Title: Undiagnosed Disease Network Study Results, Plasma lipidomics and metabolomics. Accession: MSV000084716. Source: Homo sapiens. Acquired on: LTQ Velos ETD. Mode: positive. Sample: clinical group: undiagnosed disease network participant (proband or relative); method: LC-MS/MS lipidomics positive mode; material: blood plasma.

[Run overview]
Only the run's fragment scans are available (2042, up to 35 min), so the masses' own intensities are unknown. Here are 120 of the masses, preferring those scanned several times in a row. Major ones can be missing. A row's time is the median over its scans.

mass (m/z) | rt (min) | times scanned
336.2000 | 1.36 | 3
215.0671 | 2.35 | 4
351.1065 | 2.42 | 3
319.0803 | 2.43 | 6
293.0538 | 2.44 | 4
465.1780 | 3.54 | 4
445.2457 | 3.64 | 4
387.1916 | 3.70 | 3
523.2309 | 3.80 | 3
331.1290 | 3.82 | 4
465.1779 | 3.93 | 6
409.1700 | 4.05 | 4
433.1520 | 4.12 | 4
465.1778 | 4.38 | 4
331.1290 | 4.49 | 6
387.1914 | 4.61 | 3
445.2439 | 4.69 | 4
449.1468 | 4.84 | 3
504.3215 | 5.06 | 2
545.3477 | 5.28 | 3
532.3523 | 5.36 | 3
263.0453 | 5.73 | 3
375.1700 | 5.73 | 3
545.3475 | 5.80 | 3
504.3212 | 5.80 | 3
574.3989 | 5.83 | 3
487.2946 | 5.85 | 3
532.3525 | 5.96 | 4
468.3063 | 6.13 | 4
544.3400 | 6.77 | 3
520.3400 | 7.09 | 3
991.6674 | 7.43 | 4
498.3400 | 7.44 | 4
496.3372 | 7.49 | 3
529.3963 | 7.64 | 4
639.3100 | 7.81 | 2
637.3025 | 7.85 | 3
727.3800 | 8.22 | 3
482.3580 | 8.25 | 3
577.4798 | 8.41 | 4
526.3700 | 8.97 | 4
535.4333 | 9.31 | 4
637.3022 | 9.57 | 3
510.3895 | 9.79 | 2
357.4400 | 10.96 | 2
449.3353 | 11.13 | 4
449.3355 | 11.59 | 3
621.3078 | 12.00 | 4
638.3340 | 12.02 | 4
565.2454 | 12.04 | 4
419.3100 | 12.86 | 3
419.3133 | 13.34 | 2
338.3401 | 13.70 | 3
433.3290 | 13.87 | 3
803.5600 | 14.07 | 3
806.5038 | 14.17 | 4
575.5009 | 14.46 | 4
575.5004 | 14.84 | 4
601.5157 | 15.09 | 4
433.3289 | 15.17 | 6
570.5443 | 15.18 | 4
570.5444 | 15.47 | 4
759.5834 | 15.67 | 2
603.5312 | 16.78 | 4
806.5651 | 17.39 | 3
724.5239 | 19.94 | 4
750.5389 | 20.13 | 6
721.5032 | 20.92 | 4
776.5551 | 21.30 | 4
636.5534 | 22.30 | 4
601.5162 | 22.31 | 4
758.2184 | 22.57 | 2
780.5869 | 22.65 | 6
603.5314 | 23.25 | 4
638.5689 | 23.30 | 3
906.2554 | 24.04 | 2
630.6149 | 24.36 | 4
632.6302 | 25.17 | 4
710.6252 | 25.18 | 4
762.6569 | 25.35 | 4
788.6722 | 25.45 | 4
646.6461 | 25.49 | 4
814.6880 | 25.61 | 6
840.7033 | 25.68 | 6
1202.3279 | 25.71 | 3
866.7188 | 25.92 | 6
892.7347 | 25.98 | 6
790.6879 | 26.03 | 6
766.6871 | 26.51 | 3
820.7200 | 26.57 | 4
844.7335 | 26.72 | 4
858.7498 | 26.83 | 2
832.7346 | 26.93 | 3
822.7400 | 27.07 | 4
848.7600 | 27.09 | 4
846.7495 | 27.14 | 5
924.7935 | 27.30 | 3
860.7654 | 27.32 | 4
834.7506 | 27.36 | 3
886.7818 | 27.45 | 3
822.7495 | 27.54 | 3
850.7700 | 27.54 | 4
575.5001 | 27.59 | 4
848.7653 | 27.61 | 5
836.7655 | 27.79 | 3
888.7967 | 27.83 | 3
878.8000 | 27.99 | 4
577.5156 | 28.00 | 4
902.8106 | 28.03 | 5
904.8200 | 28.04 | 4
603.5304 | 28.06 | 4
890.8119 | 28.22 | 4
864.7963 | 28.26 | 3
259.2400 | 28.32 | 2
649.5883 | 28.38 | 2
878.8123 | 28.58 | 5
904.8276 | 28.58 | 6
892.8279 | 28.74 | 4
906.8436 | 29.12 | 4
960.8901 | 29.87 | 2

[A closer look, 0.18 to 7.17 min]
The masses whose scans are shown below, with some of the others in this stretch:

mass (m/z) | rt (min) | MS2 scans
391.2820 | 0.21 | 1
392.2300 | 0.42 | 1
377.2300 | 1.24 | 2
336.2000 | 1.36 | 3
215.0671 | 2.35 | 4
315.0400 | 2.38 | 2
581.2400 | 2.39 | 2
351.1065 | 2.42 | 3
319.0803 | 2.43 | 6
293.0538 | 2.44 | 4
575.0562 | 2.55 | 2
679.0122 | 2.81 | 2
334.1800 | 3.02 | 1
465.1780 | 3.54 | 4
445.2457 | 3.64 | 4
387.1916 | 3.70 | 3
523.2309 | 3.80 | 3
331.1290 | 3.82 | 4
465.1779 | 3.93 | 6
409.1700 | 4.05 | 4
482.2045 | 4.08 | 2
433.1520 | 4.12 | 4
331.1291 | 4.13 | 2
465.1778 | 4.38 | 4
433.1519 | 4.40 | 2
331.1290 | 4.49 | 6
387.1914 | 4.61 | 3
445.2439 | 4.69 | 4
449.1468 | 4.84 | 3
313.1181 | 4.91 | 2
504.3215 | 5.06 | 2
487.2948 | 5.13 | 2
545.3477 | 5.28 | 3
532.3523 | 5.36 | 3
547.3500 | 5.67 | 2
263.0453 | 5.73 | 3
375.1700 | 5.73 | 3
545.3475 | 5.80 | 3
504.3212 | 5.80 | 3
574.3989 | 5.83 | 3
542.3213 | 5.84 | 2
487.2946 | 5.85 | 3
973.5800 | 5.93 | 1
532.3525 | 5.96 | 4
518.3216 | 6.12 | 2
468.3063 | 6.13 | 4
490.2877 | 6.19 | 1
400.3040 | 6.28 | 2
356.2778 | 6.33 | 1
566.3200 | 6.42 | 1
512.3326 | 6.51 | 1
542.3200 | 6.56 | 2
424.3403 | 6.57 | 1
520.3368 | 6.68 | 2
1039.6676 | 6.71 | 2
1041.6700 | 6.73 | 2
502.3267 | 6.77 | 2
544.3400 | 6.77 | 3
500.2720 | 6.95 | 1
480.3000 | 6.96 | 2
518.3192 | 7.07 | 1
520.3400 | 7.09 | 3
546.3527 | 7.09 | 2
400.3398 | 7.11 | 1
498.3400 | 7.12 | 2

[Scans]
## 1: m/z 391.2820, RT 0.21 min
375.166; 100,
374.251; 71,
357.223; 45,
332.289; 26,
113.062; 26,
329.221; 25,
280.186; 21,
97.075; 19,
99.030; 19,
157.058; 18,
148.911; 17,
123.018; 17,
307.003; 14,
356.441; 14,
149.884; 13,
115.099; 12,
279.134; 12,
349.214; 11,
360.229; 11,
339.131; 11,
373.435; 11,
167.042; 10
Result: Low-mass fragments fit 123.018 C5H3N2O2+. Formula: undetermined. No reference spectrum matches.

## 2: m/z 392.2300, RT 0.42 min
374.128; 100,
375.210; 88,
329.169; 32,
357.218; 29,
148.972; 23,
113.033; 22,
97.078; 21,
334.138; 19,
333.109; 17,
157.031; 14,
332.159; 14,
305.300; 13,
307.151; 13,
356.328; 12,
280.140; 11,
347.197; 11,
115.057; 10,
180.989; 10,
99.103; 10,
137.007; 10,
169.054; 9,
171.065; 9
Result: Low-mass fragments fit 171.065 C8H11O4+. Formula: undetermined. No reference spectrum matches.

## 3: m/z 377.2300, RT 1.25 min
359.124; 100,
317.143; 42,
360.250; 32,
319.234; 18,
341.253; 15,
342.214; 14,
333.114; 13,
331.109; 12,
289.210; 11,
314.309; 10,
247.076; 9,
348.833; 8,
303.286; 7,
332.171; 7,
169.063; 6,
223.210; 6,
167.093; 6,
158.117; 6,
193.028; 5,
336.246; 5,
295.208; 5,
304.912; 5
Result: Neutral losses: HCl to 341.253. Low-mass fragments fit 167.093 C7H11N4O+, 158.117 C8H16NO2+. Formula: undetermined. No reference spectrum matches.

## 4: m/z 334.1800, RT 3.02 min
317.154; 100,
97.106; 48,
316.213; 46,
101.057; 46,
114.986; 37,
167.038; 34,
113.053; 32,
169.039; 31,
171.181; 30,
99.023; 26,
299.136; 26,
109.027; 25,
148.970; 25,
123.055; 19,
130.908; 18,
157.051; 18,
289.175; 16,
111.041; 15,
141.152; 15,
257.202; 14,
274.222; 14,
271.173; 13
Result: Neutral losses: NH3 to 317.154. Low-mass fragments fit 123.055 C6H7N2O+. Formula: undetermined. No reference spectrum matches.

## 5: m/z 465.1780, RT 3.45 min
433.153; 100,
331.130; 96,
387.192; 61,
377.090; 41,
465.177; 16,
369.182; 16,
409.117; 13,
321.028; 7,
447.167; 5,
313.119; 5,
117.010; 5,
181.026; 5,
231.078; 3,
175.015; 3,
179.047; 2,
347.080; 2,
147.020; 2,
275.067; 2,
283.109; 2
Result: Neutral losses: CH4O to 433.153, C4H8 to 409.117. Ranked ion formulas (unconfirmed): C20H35O8P2+, score 0.77. The first would be C20H34O8P2 as [M+H]+. If C20H35O8P2+: assigned ions: 447.167 C20H33O7P2+, 433.153 C19H31O7P2+, 409.117 C16H27O8P2+, 377.090 C15H23O7P2+, 369.182 C19H30O5P+, 321.028 C11H15O7P2+, 313.119 C15H22O5P+, 181.026 C5H10O5P+. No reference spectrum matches.

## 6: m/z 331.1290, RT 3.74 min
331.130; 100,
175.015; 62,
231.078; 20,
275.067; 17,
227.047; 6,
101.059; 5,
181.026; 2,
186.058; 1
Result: Ion formula probably C15H24O6P+.
Annotated peaks: 331.130 = precursor; 275.067 = C11H16O6P+; 231.078 = C10H16O4P+; 227.047 = C10H12O4P+; 175.015 = C6H8O4P+; 101.059 = C5H9O2+
Candidates for C15H23O6P [M+H]+, with the chance of each: CCCCOP(=O)(OCC1(CO)COC1)Oc1ccccc1 (in silico) (0.15); other (0.85)

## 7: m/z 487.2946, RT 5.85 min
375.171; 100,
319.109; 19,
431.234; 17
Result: Tentatively CC(C)(C)c1cc2c(c(C(C)(C)C)c1)OP(=O)(O)Oc1c(cc(C(C)(C)C)cc1C(C)(C)C)C2 (C29H43O4P, [M+H]+). Likely class: Organic phosphoric acids and derivatives.
Annotated peaks: 431.234 = C25H36O4P+; 375.171 = C21H28O4P+; 319.109 = C17H20O4P+
Candidates for C29H43O4P [M+H]+, with the chance of each: CC(C)(C)c1cc2c(c(C(C)(C)C)c1)OP(=O)(O)Oc1c(cc(C(C)(C)C)cc1C(C)(C)C)C2 (0.54); CC(C)(C)c1ccc2c(C(C)(C)C)c1Cc1c(C(C)(C)C)ccc(c1C(C)(C)C)OP(=O)(O)O2 (0.04); COP1(=O)Oc2c(cc(C(C)(C)C)cc2C(C)(C)C)-c2cc(C(C)(C)C)cc(C(C)(C)C)c2O1 (0.04); CC(C)(C)c1cc2c(c(C(C)(C)C)c1)Cc1c(cc(C(C)(C)C)cc1C(C)(C)C)OP(=O)(O)O2 (0.04); other (0.34)

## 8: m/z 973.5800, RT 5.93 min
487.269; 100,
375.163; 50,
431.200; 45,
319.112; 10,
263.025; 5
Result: Ion formula probably C58H87O8P2+. A better scan would help confirm this.

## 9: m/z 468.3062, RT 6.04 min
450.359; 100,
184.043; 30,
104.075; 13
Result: Composition C22H47NO7P+; not identified further. A better scan would help confirm this. Much of the strong signal is not assigned to this ion.

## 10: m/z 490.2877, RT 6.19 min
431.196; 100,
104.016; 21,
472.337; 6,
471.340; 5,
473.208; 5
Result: Ion formula probably C22H46NNaO7P+. Much of the strong signal is not assigned to this ion.

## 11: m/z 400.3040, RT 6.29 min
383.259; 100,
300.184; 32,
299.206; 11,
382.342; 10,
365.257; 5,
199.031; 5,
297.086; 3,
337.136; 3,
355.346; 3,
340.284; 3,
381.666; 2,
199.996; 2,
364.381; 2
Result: Ion formula probably C22H42NO5+. A better scan would help confirm this. Much of the strong signal is not assigned to this ion.

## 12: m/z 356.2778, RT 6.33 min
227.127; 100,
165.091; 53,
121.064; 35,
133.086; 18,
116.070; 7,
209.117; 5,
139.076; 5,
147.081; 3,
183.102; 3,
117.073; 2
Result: Tentatively CC(C)(C)CC(C)(C)c1ccc(OCCOCCOCCO)cc1 (C20H34O4, [M+NH4]+). Likely class: Benzene and substituted derivatives.
Annotated peaks: 227.127 = C12H19O4+; 165.091 = C10H13O2+; 139.076 = C8H11O2+; 121.064 = C8H9O+
Candidates for C20H34O4 [M+NH4]+, with the chance of each: CC(C)(C)CC(C)(C)c1ccc(OCCOCCOCCO)cc1 (0.65); CCCCCC(C)(C)c1ccc(OCCOCCOCCO)cc1 (0.06); other (0.29)

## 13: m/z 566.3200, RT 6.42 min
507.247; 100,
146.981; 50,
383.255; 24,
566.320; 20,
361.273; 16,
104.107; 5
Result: Likely the lipid LPC 20:4 (C28H50NO7P, [M+Na]+).
Annotated peaks: 566.320 = precursor; 507.247 = C25H41NaO7P+; 361.273 = C23H37O3+; 146.981 = C2H5NaO4P+; 104.107 = C5H14NO+

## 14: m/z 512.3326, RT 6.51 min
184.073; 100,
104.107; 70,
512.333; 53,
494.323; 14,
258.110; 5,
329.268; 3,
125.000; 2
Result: A weak lead: LPC 16:0;O, C24H50NO8P, [M+H]+.
Annotated peaks: 512.333 = precursor; 494.323 = C24H49NO7P+; 258.110 = C8H21NO6P+; 184.073 = C5H15NO4P+; 104.107 = C5H14NO+

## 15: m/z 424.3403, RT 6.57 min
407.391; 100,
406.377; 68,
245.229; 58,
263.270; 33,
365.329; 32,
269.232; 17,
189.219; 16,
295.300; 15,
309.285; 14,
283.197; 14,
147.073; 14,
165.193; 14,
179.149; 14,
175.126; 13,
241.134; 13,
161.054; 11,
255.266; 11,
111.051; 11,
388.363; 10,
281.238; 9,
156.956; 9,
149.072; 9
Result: Ion formula probably C25H46NO4+.

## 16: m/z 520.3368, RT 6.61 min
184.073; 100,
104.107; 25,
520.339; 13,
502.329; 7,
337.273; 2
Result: Fragments are those of a lysophosphatidylcholine. Mass fits LPC 18:2, C26H50NO7P, as [M+H]+.
Annotated peaks: 520.339 = precursor; 502.329 = C26H49NO6P+; 184.073 = C5H15NO4P+; 104.107 = C5H14NO+

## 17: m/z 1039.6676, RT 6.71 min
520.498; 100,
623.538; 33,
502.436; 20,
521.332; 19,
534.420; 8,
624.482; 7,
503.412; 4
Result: Comes out with scan 16, and the two masses fit one molecule, C26H50NO7P, as [M+H]+ there and [2M+H]+ here. So this ion is probably C52H101N2O14P2+.

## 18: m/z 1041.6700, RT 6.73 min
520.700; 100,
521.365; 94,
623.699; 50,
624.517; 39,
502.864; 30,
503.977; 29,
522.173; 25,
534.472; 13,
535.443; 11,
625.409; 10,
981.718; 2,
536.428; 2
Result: Ion formula probably C52H101N2O14P2+. What was isolated is the M+2 isotope of that ion.

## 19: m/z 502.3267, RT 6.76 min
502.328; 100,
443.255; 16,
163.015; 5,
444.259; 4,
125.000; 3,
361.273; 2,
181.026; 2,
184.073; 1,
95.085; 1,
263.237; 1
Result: Ion formula probably C26H49NO6P+.
Annotated peaks: 502.328 = precursor; 443.255 = C23H40O6P+; 361.273 = C23H37O3+; 184.073 = C5H15NO4P+; 181.026 = C5H10O5P+; 163.015 = C5H8O4P+; 125.000 = C2H6O4P+; 95.085 = C7H11+

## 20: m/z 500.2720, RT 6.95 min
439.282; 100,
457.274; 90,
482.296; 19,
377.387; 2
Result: Composition C23H44NNaO7P+; not identified further. A better scan would help confirm this. Much of the strong signal is not assigned to this ion.

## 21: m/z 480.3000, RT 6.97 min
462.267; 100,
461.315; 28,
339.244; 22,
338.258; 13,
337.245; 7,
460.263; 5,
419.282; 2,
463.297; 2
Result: Ranked ion formulas (unconfirmed): C30H43NO2P+, score 0.09. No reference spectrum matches.

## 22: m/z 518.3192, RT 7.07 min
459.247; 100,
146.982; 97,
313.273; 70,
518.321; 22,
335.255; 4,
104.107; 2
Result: A weak lead: LPC 16:0, C24H50NO7P, [M+Na]+.
Annotated peaks: 518.321 = precursor; 459.247 = C21H41NaO7P+; 313.273 = C19H37O3+; 146.982 = C2H5NaO4P+

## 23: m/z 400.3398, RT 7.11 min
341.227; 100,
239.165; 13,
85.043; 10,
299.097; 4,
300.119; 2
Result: Composition C23H46NO4+; not identified further. A better scan would help confirm this. Much of the strong signal is not assigned to this ion.

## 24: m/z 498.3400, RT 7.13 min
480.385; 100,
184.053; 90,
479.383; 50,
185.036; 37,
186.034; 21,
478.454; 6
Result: Ion formula probably C27H48NO7+. A better scan would help confirm this. Much of the strong signal is not assigned to this ion.

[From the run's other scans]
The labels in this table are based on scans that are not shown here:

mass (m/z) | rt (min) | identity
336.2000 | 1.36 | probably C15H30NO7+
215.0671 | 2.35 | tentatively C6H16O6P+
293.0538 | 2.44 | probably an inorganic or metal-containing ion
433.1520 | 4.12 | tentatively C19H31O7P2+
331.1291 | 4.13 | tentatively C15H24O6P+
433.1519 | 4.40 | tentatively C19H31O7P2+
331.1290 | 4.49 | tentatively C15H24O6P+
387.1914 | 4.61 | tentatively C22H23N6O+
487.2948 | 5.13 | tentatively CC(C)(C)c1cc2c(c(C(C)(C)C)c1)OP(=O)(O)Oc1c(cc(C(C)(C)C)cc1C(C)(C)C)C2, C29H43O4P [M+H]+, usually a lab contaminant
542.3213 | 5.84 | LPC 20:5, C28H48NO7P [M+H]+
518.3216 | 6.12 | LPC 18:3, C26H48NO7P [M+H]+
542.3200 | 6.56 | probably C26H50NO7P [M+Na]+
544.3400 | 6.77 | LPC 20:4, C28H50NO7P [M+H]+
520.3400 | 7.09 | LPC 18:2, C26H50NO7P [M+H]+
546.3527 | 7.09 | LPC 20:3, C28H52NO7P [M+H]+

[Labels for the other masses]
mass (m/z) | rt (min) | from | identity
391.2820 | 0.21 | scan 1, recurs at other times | unknown (perhaps background, or a peak's tail)
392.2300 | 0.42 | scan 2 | unknown
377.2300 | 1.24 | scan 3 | unknown
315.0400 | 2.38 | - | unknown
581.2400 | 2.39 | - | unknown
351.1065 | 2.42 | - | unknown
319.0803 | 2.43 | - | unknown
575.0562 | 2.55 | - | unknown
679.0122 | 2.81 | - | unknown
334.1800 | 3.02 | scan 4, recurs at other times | unknown (perhaps background, or a peak's tail)
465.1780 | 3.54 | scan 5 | unknown
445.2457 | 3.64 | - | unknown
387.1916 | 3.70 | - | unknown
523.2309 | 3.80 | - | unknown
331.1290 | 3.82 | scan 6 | tentatively C15H24O6P+
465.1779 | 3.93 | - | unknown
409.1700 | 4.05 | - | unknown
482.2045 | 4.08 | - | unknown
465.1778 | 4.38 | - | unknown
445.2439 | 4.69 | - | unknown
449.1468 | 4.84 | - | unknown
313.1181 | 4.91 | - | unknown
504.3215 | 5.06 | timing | probably [M+NH4]+ of the molecule that gives 487.2948 (C29H43O4P), usually a lab contaminant
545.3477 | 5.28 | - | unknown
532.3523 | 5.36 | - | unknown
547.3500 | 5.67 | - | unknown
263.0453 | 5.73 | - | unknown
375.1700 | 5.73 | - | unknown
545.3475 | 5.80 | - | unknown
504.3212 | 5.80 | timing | probably [M+NH4]+ of the molecule that gives 487.2946 (C29H43O4P), usually a lab contaminant
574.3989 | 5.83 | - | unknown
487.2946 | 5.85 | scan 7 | tentatively CC(C)(C)c1cc2c(c(C(C)(C)C)c1)OP(=O)(O)Oc1c(cc(C(C)(C)C)cc1C(C)(C)C)C2, C29H43O4P [M+H]+, usually a lab contaminant
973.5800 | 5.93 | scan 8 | tentatively C58H87O8P2+
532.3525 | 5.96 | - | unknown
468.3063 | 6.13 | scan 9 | probably C22H47NO7P+ (the spectrum may be mixed)
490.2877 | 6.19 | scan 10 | tentatively C22H46NNaO7P+ (the spectrum may be mixed)
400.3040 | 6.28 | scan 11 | tentatively C22H42NO5+ (the spectrum may be mixed)
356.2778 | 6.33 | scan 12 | tentatively CC(C)(C)CC(C)(C)c1ccc(OCCOCCOCCO)cc1, C20H34O4 [M+NH4]+, usually a lab contaminant
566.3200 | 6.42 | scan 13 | likely LPC 20:4, C28H50NO7P [M+Na]+
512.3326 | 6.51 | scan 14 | tentatively LPC 16:0;O, C24H50NO8P [M+H]+
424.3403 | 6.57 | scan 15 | tentatively C25H46NO4+
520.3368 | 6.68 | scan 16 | LPC 18:2, C26H50NO7P [M+H]+
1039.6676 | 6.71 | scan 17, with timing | probably [2M+H]+ of the molecule that gives 520.3368 (LPC 18:2)
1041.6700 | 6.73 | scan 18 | perhaps an isotope peak of C52H101N2O14P2+
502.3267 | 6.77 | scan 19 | tentatively C26H49NO6P+
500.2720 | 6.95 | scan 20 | probably C23H44NNaO7P+ (the spectrum may be mixed)
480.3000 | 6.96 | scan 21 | unknown
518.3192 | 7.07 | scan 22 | tentatively LPC 16:0, C24H50NO7P [M+Na]+
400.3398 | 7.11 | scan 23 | probably C23H46NO4+ (the spectrum may be mixed)
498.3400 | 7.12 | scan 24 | tentatively C27H48NO7+ (the spectrum may be mixed)

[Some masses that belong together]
- At 5.13 min, 2 masses probably come from one molecule, tentatively CC(C)(C)c1cc2c(c(C(C)(C)C)c1)OP(=O)(O)Oc1c(cc(C(C)(C)C)cc1C(C)(C)C)C2 (C29H43O4P), usually a lab contaminant: 487.2948 [M+H]+ and 504.3215 [M+NH4]+.
- At 5.85 min, 2 masses probably come from one molecule, tentatively CC(C)(C)c1cc2c(c(C(C)(C)C)c1)OP(=O)(O)Oc1c(cc(C(C)(C)C)cc1C(C)(C)C)C2 (C29H43O4P), usually a lab contaminant: 487.2946 [M+H]+ and 504.3212 [M+NH4]+.
- At 6.68 min, 2 masses probably come from one molecule, LPC 18:2 (C26H50NO7P): 520.3368 [M+H]+ and 1039.6676 [2M+H]+.